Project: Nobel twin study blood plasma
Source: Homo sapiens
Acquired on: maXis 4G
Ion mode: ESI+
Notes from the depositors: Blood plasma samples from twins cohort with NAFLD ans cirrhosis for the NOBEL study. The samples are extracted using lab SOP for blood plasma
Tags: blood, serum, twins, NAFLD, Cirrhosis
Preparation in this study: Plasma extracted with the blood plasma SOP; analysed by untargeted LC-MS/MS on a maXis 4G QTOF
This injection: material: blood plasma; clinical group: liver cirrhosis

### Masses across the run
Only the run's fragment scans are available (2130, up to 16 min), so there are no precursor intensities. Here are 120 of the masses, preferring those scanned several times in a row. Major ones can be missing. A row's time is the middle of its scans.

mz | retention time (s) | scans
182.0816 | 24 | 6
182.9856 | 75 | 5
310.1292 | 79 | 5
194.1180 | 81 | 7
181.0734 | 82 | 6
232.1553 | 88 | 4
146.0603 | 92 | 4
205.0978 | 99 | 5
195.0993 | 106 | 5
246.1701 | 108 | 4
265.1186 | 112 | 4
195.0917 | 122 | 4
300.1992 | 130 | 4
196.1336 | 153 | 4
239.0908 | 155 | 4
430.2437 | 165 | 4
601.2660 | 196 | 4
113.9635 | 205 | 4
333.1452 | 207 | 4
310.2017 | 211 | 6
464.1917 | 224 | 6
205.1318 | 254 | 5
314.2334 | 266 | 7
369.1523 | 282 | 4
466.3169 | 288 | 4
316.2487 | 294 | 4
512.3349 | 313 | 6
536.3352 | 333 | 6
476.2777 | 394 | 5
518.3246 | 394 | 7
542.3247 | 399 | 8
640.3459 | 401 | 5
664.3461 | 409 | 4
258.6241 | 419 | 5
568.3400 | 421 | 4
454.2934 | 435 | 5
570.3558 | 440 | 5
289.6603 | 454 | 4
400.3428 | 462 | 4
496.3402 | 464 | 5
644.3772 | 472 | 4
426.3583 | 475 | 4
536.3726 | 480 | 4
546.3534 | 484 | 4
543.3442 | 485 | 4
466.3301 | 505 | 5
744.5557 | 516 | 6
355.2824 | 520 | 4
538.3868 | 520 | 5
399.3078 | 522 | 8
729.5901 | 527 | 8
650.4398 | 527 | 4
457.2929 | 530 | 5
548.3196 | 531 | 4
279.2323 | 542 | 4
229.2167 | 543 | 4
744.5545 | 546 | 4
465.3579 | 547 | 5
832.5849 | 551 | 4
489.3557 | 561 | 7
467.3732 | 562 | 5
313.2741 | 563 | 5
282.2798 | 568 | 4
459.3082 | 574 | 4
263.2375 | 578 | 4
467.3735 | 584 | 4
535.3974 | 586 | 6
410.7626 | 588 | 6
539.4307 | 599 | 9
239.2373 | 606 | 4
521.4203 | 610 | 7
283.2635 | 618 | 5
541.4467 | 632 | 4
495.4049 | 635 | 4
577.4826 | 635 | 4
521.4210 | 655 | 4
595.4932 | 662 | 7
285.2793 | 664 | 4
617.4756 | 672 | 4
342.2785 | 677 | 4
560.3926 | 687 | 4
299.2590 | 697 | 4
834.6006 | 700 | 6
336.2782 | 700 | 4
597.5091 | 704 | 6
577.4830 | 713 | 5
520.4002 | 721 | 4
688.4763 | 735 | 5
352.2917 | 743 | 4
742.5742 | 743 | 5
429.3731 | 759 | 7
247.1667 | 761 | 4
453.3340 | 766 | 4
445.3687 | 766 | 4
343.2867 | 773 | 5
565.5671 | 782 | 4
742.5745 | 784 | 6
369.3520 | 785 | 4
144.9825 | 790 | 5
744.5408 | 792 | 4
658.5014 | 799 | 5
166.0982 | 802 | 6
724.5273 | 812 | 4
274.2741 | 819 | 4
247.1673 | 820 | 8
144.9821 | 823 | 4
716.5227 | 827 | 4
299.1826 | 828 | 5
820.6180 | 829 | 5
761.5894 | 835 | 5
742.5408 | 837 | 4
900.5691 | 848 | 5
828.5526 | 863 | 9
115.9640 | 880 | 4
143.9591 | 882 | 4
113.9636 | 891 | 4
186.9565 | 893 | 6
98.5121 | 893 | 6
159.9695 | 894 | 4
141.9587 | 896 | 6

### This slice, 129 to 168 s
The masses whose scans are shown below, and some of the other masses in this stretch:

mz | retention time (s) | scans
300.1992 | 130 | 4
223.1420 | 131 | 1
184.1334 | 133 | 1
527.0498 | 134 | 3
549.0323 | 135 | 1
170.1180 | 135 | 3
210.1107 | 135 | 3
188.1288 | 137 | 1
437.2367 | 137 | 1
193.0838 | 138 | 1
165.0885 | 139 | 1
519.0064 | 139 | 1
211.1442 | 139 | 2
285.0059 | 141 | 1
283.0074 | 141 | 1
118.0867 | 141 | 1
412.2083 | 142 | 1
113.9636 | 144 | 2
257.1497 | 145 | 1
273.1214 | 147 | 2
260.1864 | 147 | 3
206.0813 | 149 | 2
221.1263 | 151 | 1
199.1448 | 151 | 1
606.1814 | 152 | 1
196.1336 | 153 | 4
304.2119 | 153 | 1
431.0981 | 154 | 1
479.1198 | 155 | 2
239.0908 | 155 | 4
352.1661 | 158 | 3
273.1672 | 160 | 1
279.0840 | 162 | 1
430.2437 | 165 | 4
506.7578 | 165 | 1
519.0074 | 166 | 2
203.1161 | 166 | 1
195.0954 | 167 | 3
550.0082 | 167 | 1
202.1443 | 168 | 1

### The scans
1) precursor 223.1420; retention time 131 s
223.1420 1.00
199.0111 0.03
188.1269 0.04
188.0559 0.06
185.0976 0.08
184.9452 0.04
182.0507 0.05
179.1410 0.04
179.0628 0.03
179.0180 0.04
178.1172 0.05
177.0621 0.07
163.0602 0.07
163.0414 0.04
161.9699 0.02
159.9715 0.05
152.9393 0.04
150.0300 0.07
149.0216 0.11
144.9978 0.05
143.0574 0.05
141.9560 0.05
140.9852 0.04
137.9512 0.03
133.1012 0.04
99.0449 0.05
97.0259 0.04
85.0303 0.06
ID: Small ions: 99.0449 C5H7O2+.

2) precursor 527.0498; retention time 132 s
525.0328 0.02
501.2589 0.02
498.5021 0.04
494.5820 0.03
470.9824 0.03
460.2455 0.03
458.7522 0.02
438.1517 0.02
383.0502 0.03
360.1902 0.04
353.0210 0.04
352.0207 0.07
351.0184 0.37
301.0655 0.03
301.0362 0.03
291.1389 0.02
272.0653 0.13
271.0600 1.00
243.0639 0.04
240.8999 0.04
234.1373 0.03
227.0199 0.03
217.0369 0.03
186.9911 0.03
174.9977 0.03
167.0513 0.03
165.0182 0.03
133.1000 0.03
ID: Ion formula C21H19O14S+; adduct and structure open. Estimated probability 0.97.
Annotated peaks:
- 271.0600 = C15H11O5+
Chance of each structure for C21H18O14S [M+H]+:
- O=C(O)C1OC(Oc2cc(O)c3c(=O)cc(-c4ccc(OS(=O)(=O)O)cc4)oc3c2)C(O)C(O)C1O: 22%
- O=C(O)C1OC(Oc2cc(O)c3c(=O)c(-c4ccc(OS(=O)(=O)O)cc4)coc3c2)C(O)C(O)C1O: 11%
- O=C(O)C1OC(Oc2ccc(-c3coc4cc(OS(=O)(=O)O)cc(O)c4c3=O)cc2)C(O)C(O)C1O: 5%
- not listed: 62%

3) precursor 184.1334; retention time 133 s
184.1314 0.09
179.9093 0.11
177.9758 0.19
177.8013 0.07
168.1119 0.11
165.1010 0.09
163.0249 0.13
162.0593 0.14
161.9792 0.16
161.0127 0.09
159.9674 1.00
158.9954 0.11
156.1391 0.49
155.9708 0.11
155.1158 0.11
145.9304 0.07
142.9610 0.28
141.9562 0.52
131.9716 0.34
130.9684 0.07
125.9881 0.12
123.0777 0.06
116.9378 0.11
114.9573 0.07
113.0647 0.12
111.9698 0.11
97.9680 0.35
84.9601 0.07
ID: Tentative composition C10H18NO2+. Much of the strong signal is not assigned to this ion.

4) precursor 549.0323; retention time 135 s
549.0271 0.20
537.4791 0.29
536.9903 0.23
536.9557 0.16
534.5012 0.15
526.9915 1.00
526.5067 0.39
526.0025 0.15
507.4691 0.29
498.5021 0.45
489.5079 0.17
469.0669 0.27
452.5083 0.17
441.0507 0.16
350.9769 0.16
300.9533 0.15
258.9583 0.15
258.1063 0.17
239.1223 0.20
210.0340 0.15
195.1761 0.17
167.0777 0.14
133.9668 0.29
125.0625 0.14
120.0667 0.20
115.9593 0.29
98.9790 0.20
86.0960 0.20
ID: Mass differences fit HPO3 to 469.0669. Small ions: 86.0960 C5H12N+. Commonly read as 86.0960 (leucine or isoleucine immonium), though other structures fit.

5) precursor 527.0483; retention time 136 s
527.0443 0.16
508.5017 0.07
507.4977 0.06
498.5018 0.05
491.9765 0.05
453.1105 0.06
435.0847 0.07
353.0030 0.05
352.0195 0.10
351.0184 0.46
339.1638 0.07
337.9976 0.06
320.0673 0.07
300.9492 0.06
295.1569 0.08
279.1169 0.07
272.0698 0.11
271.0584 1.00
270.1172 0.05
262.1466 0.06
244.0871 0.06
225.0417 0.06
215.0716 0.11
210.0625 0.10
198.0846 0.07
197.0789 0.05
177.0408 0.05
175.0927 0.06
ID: Tentative composition C21H19O14S+. Estimated probability 0.58.
Annotated peaks:
- 527.0443 = precursor
- 300.9492 = C6H5O12S+
Chance of each structure for C21H18O14S [M+H]+:
- O=C(O)C1OC(Oc2cc(O)c3c(=O)cc(-c4ccc(OS(=O)(=O)O)cc4)oc3c2)C(O)C(O)C1O: 21%
- O=C(O)C1OC(Oc2cc(O)c3c(=O)c(-c4ccc(OS(=O)(=O)O)cc4)coc3c2)C(O)C(O)C1O: 8%
- O=C(O)C1OC(Oc2ccc(-c3coc4cc(OS(=O)(=O)O)cc(O)c4c3=O)cc2)C(O)C(O)C1O: 5%
- not listed: 66%

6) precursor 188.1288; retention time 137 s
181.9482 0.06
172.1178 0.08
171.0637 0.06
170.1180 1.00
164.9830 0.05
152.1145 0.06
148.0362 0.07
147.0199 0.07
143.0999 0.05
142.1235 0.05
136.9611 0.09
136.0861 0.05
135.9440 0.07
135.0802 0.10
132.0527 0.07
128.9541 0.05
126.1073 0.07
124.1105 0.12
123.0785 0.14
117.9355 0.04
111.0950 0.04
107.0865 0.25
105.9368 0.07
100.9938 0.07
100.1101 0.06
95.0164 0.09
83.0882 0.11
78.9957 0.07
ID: C9H18NO3+; most likely C9H17NO3 as [M+H]+. No structure assigned. Estimated probability 0.76.
Annotated peaks:
- 170.1180 = C9H16NO2+ loss of H2O
- 142.1235 = C8H16NO+ loss of CH2O2
- 135.0802 = C9H11O+ loss of 2 H2O + NH3
- 107.0865 = C8H11+
Chance of each structure for C9H17NO3 [M+H]+:
- 8-amino-7-oxononanoic acid, CC(N)C(=O)CCCCCC(=O)O: 32%
- 9-amino-8-oxononanoic acid, NCC(=O)CCCCCCC(=O)O: 5%
- not listed: 63%

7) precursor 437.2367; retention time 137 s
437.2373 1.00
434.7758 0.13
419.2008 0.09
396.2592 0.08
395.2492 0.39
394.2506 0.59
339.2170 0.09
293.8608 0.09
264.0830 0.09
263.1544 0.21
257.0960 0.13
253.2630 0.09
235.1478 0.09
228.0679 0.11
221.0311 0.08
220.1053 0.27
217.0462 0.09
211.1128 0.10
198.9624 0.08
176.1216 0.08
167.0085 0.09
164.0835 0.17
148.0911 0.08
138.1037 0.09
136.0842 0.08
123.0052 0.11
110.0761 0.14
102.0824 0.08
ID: Tentative composition C18H38NaO10+. This ion alone may not settle the call. Much of the strong signal is not assigned to this ion.

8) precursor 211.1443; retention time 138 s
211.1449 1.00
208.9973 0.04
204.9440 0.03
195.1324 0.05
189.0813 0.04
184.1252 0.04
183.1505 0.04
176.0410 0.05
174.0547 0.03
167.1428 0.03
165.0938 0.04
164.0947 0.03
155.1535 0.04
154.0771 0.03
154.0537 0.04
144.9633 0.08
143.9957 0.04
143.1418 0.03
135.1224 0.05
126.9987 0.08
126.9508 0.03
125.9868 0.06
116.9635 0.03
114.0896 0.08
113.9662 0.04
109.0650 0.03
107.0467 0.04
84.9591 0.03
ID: Tentative composition C11H19N2O2+.

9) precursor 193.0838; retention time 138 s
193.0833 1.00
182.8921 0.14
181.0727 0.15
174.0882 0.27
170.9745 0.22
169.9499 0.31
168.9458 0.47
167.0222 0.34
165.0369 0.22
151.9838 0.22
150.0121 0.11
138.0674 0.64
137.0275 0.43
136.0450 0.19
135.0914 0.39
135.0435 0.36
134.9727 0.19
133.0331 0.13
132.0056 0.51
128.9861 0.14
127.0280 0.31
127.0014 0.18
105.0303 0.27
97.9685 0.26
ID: Ion formula C9H14NaO3+; adduct and structure open. This ion alone may not settle the call.

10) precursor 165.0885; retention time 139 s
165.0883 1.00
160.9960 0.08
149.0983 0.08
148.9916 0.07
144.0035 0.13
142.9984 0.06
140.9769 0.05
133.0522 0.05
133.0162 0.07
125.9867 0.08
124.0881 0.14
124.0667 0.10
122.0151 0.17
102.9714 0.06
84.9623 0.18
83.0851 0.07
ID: Ion formula C8H14NaO2+; adduct and structure open. This ion alone may not settle the call.

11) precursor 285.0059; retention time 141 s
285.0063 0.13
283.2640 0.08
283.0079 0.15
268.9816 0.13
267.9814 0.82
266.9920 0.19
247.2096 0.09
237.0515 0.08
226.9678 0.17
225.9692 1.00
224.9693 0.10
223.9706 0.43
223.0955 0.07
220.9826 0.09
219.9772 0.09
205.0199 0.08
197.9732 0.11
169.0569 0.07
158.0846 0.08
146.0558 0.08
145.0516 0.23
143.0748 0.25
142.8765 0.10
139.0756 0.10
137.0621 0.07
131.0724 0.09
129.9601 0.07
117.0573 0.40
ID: Unassigned.

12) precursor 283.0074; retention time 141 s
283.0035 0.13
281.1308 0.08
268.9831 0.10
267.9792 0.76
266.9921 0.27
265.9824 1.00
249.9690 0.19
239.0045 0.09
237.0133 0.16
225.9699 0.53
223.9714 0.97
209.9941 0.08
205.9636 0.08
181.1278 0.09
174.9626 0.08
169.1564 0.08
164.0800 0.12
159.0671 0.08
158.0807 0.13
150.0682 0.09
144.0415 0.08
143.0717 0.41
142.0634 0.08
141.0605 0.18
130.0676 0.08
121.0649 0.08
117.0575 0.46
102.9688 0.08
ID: Ion formula C11H12BrN2O2+; adduct and structure open.

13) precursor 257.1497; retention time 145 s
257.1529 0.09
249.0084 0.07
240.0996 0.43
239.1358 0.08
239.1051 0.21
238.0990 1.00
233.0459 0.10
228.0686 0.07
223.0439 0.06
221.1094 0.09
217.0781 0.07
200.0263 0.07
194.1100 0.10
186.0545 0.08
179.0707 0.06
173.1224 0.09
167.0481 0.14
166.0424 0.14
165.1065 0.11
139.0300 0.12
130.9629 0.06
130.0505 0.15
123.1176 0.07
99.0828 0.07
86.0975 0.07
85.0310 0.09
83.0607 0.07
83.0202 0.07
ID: Tentative composition C12H21N2O4+. This scan alone may not settle the call. Much of the strong signal is not assigned to this ion.

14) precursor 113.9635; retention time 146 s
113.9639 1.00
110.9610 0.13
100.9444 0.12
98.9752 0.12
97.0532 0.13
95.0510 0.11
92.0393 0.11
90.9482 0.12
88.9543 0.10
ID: Reads as inorganic or metal-containing ion. Estimated probability 0.65.

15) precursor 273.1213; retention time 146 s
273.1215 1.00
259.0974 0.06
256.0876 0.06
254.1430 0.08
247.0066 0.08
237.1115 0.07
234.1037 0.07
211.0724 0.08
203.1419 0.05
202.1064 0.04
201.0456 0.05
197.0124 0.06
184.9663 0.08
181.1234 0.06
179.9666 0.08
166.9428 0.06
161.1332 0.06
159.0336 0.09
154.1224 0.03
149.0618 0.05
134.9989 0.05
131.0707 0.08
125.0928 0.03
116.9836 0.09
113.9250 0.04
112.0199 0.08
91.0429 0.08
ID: Tentative composition C13H18N2NaO3+. This ion alone may not settle the call.

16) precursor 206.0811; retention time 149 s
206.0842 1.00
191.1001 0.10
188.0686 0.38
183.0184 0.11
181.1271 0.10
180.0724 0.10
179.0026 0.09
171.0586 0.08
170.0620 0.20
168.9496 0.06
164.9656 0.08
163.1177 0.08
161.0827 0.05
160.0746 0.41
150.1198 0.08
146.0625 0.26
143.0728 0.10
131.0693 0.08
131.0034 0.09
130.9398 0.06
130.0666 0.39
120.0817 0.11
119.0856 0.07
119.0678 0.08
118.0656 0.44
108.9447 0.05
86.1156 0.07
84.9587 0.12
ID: Mass differences fit CH2O2 to 160.0746, C3H2O3 to 120.0817. Small ions: 119.0856 C9H11+, 118.0656 C8H8N+.

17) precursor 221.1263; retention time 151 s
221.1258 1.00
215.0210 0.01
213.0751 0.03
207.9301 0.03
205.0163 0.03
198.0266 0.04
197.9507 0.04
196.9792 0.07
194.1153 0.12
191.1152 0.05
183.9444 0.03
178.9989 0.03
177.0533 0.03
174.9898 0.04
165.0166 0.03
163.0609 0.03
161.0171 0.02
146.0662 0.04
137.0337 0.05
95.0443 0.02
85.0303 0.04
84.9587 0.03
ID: Mass differences fit HCN to 194.1153, CH2O to 191.1152.

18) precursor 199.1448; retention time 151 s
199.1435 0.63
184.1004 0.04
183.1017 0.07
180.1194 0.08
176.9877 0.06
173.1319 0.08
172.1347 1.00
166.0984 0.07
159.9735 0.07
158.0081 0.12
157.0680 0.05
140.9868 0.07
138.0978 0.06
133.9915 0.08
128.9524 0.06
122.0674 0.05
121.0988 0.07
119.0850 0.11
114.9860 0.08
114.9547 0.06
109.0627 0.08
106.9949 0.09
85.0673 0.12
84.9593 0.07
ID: Mass differences fit HCN to 172.1347. Small ions: 119.0850 C9H11+.

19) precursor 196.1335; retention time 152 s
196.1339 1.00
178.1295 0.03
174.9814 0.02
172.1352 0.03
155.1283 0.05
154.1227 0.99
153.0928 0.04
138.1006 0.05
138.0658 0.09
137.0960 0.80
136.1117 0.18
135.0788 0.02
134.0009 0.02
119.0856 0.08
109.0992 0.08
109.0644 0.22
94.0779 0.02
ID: Ion formula C11H18NO2+; adduct and structure open. Estimated probability 1.00.
Annotated peaks:
- 196.1339 = precursor
- 154.1227 = C9H16NO+ loss of C2H2O
- 137.0960 = C9H13O+ loss of C2H5NO
- 136.1117 = C9H14N+ loss of C2H4O2
- 119.0856 = C9H11+ loss of C2H7NO2
- 109.0644 = C7H9O+ loss of C4H9NO

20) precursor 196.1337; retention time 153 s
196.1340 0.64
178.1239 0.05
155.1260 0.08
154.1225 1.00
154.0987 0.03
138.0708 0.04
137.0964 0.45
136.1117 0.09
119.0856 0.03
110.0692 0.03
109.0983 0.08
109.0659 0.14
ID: Ion formula C11H18NO2+; adduct and structure open. This scan alone may not settle the call. Estimated probability 0.97.
Annotated peaks:
- 196.1340 = precursor
- 154.1225 = C9H16NO+ loss of C2H2O
- 137.0964 = C9H13O+ loss of C2H5NO
- 136.1117 = C9H14N+ loss of C2H4O2

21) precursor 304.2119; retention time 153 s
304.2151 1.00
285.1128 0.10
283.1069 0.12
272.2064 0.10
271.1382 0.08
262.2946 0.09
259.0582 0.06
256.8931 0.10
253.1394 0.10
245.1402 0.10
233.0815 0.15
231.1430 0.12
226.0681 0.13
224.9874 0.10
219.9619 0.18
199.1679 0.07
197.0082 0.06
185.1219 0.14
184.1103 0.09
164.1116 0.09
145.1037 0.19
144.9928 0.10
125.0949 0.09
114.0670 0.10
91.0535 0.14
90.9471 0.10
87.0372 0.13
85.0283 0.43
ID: Small ions: 91.0535 C7H7+, 85.0283 C4H5O2+. Commonly read as 91.0535 (benzyl or tropylium), though other structures fit.

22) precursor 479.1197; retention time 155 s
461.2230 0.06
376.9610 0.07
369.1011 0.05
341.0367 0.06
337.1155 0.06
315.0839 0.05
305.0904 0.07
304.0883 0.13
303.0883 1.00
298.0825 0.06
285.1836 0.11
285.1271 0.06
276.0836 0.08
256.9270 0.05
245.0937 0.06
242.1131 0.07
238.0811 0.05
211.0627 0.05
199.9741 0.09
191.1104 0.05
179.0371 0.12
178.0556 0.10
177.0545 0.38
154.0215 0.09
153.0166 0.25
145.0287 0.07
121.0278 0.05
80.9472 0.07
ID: Tentative composition C22H23O12+. This scan alone may not settle the call.

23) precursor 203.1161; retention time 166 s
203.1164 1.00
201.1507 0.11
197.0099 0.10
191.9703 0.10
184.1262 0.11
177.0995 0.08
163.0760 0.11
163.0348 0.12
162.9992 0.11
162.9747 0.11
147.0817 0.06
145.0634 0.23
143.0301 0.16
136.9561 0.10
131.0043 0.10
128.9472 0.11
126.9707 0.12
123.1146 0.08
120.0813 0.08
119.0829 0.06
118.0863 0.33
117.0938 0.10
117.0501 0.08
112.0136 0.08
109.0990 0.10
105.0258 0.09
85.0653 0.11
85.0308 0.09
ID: Tentative composition C10H16N2NaO+. This ion alone may not settle the call.

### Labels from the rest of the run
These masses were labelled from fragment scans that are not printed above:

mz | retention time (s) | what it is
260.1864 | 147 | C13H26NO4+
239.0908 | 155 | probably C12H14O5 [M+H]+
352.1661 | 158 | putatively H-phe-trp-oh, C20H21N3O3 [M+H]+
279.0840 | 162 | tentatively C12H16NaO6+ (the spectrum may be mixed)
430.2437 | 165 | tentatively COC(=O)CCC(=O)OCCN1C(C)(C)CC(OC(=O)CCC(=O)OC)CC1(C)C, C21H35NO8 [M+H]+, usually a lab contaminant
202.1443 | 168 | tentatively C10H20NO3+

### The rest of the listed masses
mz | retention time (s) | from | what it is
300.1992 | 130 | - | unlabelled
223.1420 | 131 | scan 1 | unlabelled
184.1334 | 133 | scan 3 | tentatively C10H18NO2+ (the spectrum may be mixed)
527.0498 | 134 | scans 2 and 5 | C21H19O14S+
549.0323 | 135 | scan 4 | unlabelled
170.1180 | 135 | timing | probably [M+H-H2O]+ of the molecule that gives 188.1288 (C9H17NO3)
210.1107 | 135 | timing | probably [M+Na]+ of the molecule that gives 188.1288 (C9H17NO3)
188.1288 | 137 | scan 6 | probably C9H17NO3 [M+H]+
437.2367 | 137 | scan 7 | tentatively C18H38NaO10+ (the spectrum may be mixed)
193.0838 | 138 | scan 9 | probably C9H14NaO3+
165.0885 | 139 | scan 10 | probably C8H14NaO2+
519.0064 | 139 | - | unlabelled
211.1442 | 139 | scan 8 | tentatively C11H19N2O2+
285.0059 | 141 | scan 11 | unlabelled
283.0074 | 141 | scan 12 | probably C11H12BrN2O2+
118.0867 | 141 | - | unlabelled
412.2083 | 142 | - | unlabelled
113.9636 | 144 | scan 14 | probably an inorganic or metal-containing ion
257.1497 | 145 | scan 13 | tentatively C12H21N2O4+ (the spectrum may be mixed)
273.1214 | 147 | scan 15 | tentatively C13H18N2NaO3+
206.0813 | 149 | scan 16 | unlabelled
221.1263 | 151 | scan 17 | unlabelled
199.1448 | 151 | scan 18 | unlabelled
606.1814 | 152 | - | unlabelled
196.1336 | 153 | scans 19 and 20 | C11H18NO2+
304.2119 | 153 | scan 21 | unlabelled
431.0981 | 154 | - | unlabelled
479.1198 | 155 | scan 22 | tentatively C22H23O12+
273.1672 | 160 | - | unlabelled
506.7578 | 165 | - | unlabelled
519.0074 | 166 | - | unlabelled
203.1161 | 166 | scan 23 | tentatively C10H16N2NaO+
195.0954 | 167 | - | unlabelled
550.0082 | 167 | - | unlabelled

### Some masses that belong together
- At 137 s, 3 masses probably come from one molecule, C9H17NO3: 188.1288 [M+H]+, 210.1107 [M+Na]+ and 170.1180 [M+H-H2O]+.